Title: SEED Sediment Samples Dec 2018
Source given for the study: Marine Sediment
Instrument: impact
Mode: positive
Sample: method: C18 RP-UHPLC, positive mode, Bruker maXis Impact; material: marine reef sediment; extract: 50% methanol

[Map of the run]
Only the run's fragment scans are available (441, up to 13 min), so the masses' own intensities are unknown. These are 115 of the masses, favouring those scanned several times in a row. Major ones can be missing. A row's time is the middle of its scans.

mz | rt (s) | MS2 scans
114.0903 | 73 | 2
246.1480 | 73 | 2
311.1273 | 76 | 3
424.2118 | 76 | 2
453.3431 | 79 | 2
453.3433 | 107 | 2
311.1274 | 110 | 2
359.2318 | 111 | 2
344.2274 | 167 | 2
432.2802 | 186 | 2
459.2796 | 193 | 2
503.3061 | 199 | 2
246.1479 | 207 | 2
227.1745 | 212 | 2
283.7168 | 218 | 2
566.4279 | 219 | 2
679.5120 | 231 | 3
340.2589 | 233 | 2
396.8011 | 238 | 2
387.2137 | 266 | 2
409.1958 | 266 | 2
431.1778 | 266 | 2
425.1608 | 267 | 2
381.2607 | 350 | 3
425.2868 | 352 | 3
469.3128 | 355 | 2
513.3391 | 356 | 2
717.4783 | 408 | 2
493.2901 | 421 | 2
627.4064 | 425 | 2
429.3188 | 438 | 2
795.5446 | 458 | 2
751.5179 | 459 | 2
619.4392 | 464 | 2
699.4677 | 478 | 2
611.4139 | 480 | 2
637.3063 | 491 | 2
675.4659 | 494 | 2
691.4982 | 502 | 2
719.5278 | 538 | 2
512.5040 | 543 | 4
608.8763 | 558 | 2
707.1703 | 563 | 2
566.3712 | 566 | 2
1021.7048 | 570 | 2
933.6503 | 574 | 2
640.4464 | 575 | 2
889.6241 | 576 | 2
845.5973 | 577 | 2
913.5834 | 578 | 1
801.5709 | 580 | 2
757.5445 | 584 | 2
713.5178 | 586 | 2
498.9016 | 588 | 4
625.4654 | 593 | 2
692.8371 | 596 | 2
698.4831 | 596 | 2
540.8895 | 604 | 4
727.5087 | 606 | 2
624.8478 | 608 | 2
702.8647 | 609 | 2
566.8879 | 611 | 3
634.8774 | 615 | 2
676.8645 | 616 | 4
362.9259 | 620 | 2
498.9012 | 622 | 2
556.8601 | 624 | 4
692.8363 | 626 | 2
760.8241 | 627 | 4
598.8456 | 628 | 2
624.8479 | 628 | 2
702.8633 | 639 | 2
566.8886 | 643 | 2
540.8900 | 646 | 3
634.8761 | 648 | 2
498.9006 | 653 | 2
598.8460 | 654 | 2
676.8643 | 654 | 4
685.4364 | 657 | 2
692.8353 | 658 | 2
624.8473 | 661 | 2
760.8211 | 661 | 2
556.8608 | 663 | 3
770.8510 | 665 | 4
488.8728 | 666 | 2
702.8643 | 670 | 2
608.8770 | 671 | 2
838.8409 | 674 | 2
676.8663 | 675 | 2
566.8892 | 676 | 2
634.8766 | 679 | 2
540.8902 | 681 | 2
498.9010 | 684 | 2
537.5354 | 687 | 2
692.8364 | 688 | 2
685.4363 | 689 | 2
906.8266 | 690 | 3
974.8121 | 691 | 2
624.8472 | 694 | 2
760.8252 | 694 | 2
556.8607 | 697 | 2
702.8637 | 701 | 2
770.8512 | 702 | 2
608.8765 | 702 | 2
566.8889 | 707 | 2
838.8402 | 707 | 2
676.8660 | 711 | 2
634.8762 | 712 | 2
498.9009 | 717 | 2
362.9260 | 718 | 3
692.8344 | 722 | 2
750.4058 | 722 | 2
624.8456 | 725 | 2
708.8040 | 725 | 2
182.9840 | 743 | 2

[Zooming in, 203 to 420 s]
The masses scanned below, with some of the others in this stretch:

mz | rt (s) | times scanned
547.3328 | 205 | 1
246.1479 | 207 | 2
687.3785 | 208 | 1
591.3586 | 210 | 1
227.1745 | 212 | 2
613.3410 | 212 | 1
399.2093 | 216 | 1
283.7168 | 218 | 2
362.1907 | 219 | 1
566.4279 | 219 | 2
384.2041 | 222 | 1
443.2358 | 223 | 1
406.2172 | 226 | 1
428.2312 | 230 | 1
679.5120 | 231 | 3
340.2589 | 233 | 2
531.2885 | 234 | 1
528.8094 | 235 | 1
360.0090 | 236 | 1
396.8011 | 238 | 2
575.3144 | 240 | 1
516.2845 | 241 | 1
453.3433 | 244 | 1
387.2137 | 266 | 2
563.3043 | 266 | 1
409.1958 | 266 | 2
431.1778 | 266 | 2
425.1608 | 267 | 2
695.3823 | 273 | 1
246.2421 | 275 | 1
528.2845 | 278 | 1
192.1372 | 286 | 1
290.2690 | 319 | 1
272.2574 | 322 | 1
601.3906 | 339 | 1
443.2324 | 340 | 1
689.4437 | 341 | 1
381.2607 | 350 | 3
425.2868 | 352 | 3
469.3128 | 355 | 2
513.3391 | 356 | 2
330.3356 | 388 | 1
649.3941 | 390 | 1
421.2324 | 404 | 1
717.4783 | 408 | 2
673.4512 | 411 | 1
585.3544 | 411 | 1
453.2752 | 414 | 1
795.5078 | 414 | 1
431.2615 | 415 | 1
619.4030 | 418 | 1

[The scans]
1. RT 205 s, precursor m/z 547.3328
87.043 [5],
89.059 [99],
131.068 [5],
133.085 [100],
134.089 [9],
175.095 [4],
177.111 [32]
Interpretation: Best ion formula, uncertain: C24H51O13+. This ion alone may not settle the call. Estimated probability 0.68.
Peak formulas, by exact mass:
- 177.111 C8H17O4+
- 133.085 C6H13O3+
- 89.059 C4H9O2+
- 87.043 C4H7O2+

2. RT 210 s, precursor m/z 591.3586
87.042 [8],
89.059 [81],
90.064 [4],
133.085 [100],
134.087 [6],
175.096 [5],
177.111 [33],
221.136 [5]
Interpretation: Tentatively HO-PEG13-OH, OCCOCCOCCOCCOCCOCCOCCOCCOCCOCCOCCOCCOCCO or a related isomer (C26H54O14, [M+H]+). This ion alone may not settle the call. Estimated probability 0.51.
Peak formulas, by exact mass:
- 175.096 C8H15O4+
- 133.085 C6H13O3+
- 89.059 C4H9O2+

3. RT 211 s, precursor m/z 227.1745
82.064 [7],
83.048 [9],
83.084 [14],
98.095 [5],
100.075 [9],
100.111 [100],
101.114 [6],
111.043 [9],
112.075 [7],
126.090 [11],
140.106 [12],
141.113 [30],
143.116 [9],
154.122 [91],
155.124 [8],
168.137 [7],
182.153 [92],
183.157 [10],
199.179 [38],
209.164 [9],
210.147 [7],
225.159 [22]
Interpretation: Best ion formula, uncertain: C12H23N2O2+. This scan alone may not settle the call. Estimated probability 0.66.
Peak formulas, by exact mass:
- 209.164 C12H21N2O+ loss of H2O
- 199.179 C11H23N2O+ loss of CO
- 182.153 C11H20NO+ loss of CH3NO
- 154.122 C9H16NO+ loss of C3H7NO
- 140.106 C8H14NO+ loss of C4H9NO
- 126.090 C7H12NO+
- 112.075 C6H10NO+
- 111.043 C6H7O2+
- 100.111 C6H14N+
- 100.075 C5H10NO+
- 82.064 C5H8N+

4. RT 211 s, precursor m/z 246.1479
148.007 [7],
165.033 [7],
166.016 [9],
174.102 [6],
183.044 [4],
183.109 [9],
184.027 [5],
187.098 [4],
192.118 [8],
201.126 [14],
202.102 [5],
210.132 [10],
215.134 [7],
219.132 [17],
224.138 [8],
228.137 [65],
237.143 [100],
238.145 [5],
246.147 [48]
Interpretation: Neutral losses: H2O to 228.137, CH3NO to 201.126. No formula scored well. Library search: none.

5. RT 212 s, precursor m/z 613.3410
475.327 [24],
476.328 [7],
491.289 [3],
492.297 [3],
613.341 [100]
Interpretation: Appears at about the same time as scan 2, and together they fit one molecule, C26H54O14, as [M+H]+ there and [M+Na]+ here. HO-PEG13-OH, OCCOCCOCCOCCOCCOCCOCCOCCOCCOCCOCCOCCOCCO; C26H54O14, [M+Na]+. No standard was run. This ion alone may not settle the call. Estimated probability 0.90.
Peak formulas, by exact mass:
- 613.341 C26H54NaO14+ (precursor)
- 475.327 C25H47O8+

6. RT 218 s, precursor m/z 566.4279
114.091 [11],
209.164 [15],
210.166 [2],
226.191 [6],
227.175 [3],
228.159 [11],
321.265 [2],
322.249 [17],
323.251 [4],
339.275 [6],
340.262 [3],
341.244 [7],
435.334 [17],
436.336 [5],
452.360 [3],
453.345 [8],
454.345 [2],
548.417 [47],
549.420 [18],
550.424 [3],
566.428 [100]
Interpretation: Ion C30H56N5O5+, likely [M+H]+ of C30H55N5O5; structure open. Estimated probability 0.85.
Peak formulas, by exact mass:
- 566.428 C30H56N5O5+ (precursor)
- 548.417 C30H54N5O4+ loss of H2O
- 341.244 C18H33N2O4+
- 339.275 C18H35N4O2+
- 322.249 C18H32N3O2+
- 321.265 C18H33N4O+
- 228.159 C12H22NO3+
- 227.175 C12H23N2O2+
- 226.191 C12H24N3O+
- 209.164 C12H21N2O+
- 114.091 C6H12NO+
Structure candidates for C30H55N5O5 [M+H]+, most likely first:
- O=C1CCCCCNC(=O)CCCCCNC(=O)CCCCCNC(=O)CCCCCNC(=O)CCCCCN1: 45%
- something else: 55%

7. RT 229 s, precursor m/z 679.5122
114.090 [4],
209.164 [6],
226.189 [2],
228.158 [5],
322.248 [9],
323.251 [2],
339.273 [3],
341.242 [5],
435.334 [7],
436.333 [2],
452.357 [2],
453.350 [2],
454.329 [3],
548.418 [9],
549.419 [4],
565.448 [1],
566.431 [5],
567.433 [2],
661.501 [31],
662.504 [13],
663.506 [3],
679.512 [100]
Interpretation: [M+H]+ of C36H66N6O6; best candidate, uncertain: O=C1CCCCCNC(=O)CCCCCNC(=O)CCCCCNC(=O)CCCCCNC(=O)CCCCCNC(=O)CCCCCN1. Estimated probability 0.60. Class: Lactams.
Peak formulas, by exact mass:
- 679.512 C36H67N6O6+ (precursor)
- 661.501 C36H65N6O5+ loss of H2O
- 566.431 C35H56N3O3+
- 565.448 C35H57N4O2+
- 452.357 C24H46N5O3+
- 341.242 C18H33N2O4+
- 322.248 C18H32N3O2+
- 209.164 C12H21N2O+
- 114.090 C6H12NO+
Structure candidates for C36H66N6O6 [M+H]+, most likely first:
- O=C1CCCCCNC(=O)CCCCCNC(=O)CCCCCNC(=O)CCCCCNC(=O)CCCCCNC(=O)CCCCCN1: 60%
- something else: 40%

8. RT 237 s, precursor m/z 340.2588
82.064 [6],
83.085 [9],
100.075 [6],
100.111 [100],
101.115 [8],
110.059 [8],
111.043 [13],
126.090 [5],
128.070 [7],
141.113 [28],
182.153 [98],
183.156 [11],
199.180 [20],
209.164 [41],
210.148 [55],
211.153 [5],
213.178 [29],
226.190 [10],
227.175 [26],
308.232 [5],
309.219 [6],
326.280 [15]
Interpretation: Best ion formula, uncertain: C18H34N3O3+. This scan alone may not settle the call. Estimated probability 0.76.
Peak formulas, by exact mass:
- 308.232 C17H30N3O2+ loss of CH4O
- 227.175 C12H23N2O2+
- 210.148 C12H20NO2+
- 209.164 C12H21N2O+
- 199.180 C11H23N2O+
- 182.153 C11H20NO+
- 128.070 C6H10NO2+
- 111.043 C6H7O2+
- 100.111 C6H14N+
- 100.075 C5H10NO+
- 83.085 C6H11+
- 82.064 C5H8N+
Structure candidates, most likely first:
- O=C1CCCCCNC(=O)CCCCCNC(=O)CCCCCN1 as [M+H]+: 49%
- 6-[6-(6-aminohexanoylamino)hexanoylamino]hexanoic acid, NCCCCCC(=O)NCCCCCC(=O)NCCCCCC(=O)O as [M+H-H2O]+: 4%
- something else: 47%

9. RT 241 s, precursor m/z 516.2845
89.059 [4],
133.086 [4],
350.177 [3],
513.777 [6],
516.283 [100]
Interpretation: Best ion formula, uncertain: C22H46NO10S+. This scan alone may not settle the call.

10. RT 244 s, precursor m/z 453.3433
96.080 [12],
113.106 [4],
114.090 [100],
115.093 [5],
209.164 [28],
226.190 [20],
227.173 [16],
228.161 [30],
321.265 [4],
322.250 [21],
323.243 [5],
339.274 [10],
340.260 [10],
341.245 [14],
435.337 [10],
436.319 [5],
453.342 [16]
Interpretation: Tentatively O=C1CCCCCNC(=O)CCCCCNC(=O)CCCCCNC(=O)CCCCCN1 or a related isomer (C24H44N4O4, [M+H]+). Estimated probability 0.52.
Peak formulas, by exact mass:
- 453.342 C24H45N4O4+ (precursor)
- 341.245 C21H31N3O+•
- 340.260 C18H34N3O3+
- 339.274 C18H35N4O2+
- 323.243 C17H31N4O2+
- 321.265 C18H33N4O+
- 226.190 C12H24N3O+
- 209.164 C12H21N2O+
- 114.090 C6H12NO+
- 96.080 C6H10N+
Structure candidates for C24H44N4O4 [M+H]+, most likely first:
- O=C1CCCCCNC(=O)CCCCCNC(=O)CCCCCNC(=O)CCCCCN1: 44%
- something else: 56%

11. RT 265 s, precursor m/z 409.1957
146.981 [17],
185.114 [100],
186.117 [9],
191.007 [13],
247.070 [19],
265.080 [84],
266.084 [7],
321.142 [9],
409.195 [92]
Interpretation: Ion formula C16H35NaO8P+; adduct and structure open. This ion alone may not settle the call.

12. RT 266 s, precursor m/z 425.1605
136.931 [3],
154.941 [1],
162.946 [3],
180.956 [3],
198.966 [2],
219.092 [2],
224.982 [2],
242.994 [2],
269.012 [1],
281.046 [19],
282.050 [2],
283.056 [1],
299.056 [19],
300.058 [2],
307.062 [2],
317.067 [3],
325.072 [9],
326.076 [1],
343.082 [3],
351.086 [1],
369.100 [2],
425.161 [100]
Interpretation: Reads as metal adduct ion. Estimated probability 0.51.

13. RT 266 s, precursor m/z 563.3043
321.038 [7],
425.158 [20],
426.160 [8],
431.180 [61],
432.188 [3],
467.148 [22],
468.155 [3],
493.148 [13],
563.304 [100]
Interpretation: Best ion formula, uncertain: C25H48NaO12+. This ion alone may not settle the call. Some main peaks are unassigned, so the spectrum may be mixed.

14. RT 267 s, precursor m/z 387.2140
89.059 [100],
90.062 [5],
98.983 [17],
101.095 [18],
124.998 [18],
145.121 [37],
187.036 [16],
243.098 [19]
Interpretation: [M+H]+ of C16H35O8P; best candidate, uncertain: bis[2-(2-butoxyethoxy)ethyl] hydrogen phosphate, CCCCOCCOCCOP(=O)(O)OCCOCCOCCCC. This ion alone may not settle the call. Estimated probability 0.59.
Peak formulas, by exact mass:
- 243.098 C8H20O6P+
- 187.036 C4H12O6P+
- 89.059 C4H9O2+

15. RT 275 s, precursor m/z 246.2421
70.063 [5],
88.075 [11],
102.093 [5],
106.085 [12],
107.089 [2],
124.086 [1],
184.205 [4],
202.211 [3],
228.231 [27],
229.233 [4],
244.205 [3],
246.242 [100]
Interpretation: Ion formula C14H32NO2+; adduct and structure open. This scan alone may not settle the call.

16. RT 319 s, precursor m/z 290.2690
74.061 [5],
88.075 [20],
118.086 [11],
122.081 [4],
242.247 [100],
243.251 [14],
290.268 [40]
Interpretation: Best ion formula, uncertain: C16H36NO3+. Estimated probability 0.50.
Peak formulas, by exact mass:
- 290.268 C16H36NO3+ (precursor)
- 242.247 C15H32NO+ loss of CH4O2
- 122.081 C4H12NO3+
- 118.086 C5H12NO2+
- 74.061 C3H8NO+
Structure candidates for C16H36NO3 [M]+, most likely first:
- dodecyl-hydroxy-bis(2-hydroxyethyl)azanium, CCCCCCCCCCCC[N+](O)(CCO)CCO: 43%
- something else: 57%

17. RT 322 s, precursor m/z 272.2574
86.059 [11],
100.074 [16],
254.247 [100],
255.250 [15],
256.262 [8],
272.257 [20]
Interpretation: Ion C16H34NO2+, likely [M+H]+ of C16H33NO2; structure open. Estimated probability 0.81.
Peak formulas, by exact mass:
- 272.257 C16H34NO2+ (precursor)
- 254.247 C16H32NO+ loss of H2O
Structure candidates for C16H33NO2 [M+H]+, most likely first:
- CCCCCCCCCCCCN1CCOC(O)C1 (in silico): 11%
- something else: 89%

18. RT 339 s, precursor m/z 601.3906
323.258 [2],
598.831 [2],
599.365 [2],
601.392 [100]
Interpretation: Best ion formula, uncertain: C38H54N2O2P+. This scan alone may not settle the call.

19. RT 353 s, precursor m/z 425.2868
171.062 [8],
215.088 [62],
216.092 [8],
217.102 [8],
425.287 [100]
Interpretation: Ion C22H42NaO6+, likely [M+Na]+ of C22H42O6; structure open. Estimated probability 0.76.
Peak formulas, by exact mass:
- 425.287 C22H42NaO6+ (precursor)
- 215.088 C8H16NaO5+
- 171.062 C6H12NaO4+

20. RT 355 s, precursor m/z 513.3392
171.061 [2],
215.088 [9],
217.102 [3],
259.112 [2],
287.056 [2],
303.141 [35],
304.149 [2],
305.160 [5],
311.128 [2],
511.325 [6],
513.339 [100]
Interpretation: Ion C26H50NaO8+, likely [M+Na]+ of C26H50O8; structure open. Estimated probability 0.76.
Peak formulas, by exact mass:
- 513.339 C26H50NaO8+ (precursor)
- 305.160 C14H25O7+
- 303.141 C12H24NaO7+
- 215.088 C8H16NaO5+

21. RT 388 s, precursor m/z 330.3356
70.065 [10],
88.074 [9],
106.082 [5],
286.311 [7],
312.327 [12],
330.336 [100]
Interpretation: Ion formula C20H44NO2+; adduct and structure open.

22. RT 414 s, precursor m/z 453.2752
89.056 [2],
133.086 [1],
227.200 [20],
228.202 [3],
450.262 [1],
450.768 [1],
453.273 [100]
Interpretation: [M+H]+ of C27H36N2O4; best candidate, uncertain: Repaglinide, CCOc1cc(CC(=O)NC(CC(C)C)c2ccccc2N2CCCCC2)ccc1C(=O)O. This scan alone may not settle the call. Estimated probability 0.56.
Peak formulas, by exact mass:
- 453.273 C27H37N2O4+ (precursor)
- 227.200 C14H27O2+
Structure candidates for C27H36N2O4 [M+H]+, most likely first:
- Repaglinide, CCOc1cc(CC(=O)NC(CC(C)C)c2ccccc2N2CCCCC2)ccc1C(=O)O: 56%
- something else: 44%

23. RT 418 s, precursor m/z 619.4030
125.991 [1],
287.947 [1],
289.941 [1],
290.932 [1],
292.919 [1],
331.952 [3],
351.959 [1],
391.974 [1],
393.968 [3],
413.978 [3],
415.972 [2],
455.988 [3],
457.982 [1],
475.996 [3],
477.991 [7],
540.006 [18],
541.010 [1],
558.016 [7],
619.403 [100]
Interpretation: Best ion formula, uncertain: C30H60NaO11+.

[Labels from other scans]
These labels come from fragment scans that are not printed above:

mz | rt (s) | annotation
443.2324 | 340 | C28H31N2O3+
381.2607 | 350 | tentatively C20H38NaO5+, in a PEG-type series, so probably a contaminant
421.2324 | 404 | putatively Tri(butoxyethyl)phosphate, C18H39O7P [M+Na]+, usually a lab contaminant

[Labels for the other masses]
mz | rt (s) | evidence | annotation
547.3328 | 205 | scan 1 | tentatively C24H51O13+, in a PEG-type series, so probably a contaminant
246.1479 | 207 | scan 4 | unassigned
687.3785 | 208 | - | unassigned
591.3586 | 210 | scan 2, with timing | probably [M+H]+ of the molecule that gives 613.3410 (likely HO-PEG13-OH), usually a lab contaminant
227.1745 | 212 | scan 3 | tentatively C12H23N2O2+
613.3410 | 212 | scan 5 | likely HO-PEG13-OH, C26H54O14 [M+Na]+, usually a lab contaminant
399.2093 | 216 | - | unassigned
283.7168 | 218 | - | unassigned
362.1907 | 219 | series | likely an ethoxylated polymer, in a series 44.026 Da apart in neutral mass
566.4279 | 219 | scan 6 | probably C30H55N5O5 [M+H]+
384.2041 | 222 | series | likely an ethoxylated polymer, in a series 44.026 Da apart in neutral mass
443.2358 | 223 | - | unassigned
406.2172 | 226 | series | likely an ethoxylated polymer, in a series 44.026 Da apart in neutral mass
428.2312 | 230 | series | likely an ethoxylated polymer, in a series 44.026 Da apart in neutral mass
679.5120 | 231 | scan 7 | tentatively O=C1CCCCCNC(=O)CCCCCNC(=O)CCCCCNC(=O)CCCCCNC(=O)CCCCCNC(=O)CCCCCN1, C36H66N6O6 [M+H]+, usually a lab contaminant
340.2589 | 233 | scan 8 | tentatively C18H34N3O3+
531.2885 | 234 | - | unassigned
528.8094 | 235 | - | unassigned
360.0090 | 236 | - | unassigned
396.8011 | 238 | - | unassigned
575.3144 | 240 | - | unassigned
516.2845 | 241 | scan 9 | tentatively C22H46NO10S+
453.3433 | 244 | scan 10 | tentatively O=C1CCCCCNC(=O)CCCCCNC(=O)CCCCCNC(=O)CCCCCN1 or an isomer, C24H44N4O4 [M+H]+, usually a lab contaminant
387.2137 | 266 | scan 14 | tentatively bis[2-(2-butoxyethoxy)ethyl] hydrogen phosphate, C16H35O8P [M+H]+, usually a lab contaminant
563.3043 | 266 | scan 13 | tentatively C25H48NaO12+ (the spectrum may be mixed)
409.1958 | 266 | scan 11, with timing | probably [M+Na]+ of the molecule that gives 387.2137 (C16H35O8P), usually a lab contaminant
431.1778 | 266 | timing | probably [M+2Na-H]+ of the molecule that gives 387.2137 (C16H35O8P), usually a lab contaminant
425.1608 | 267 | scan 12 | probably a metal adduct ion
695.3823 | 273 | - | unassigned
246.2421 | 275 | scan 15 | probably C14H32NO2+
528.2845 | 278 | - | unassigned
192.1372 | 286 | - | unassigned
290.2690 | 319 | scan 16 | tentatively C16H36NO3+
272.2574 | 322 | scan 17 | probably C16H33NO2 [M+H]+
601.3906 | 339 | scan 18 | tentatively C38H54N2O2P+
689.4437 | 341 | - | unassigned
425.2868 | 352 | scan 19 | probably C22H42O6 [M+Na]+, in a PEG-type series, so probably a contaminant
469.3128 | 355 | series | likely an ethoxylated polymer, in a series 44.026 Da apart in neutral mass
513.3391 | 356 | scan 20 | probably C26H50O8 [M+Na]+, in a PEG-type series, so probably a contaminant
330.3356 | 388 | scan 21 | probably C20H44NO2+
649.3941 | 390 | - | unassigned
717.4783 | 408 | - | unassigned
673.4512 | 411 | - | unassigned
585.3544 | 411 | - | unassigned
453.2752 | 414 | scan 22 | tentatively Repaglinide, C27H36N2O4 [M+H]+
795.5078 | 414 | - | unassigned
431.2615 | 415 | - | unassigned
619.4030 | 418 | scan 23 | tentatively C30H60NaO11+

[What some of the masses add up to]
- At 212 s, 2 masses probably come from one molecule, likely HO-PEG13-OH (C26H54O14), usually a lab contaminant: 613.3410 [M+Na]+ and 591.3586 [M+H]+.
- At 266 s, 3 masses probably come from one molecule, tentatively bis[2-(2-butoxyethoxy)ethyl] hydrogen phosphate (C16H35O8P), usually a lab contaminant: 387.2137 [M+H]+, 409.1958 [M+Na]+ and 431.1778 [M+2Na-H]+.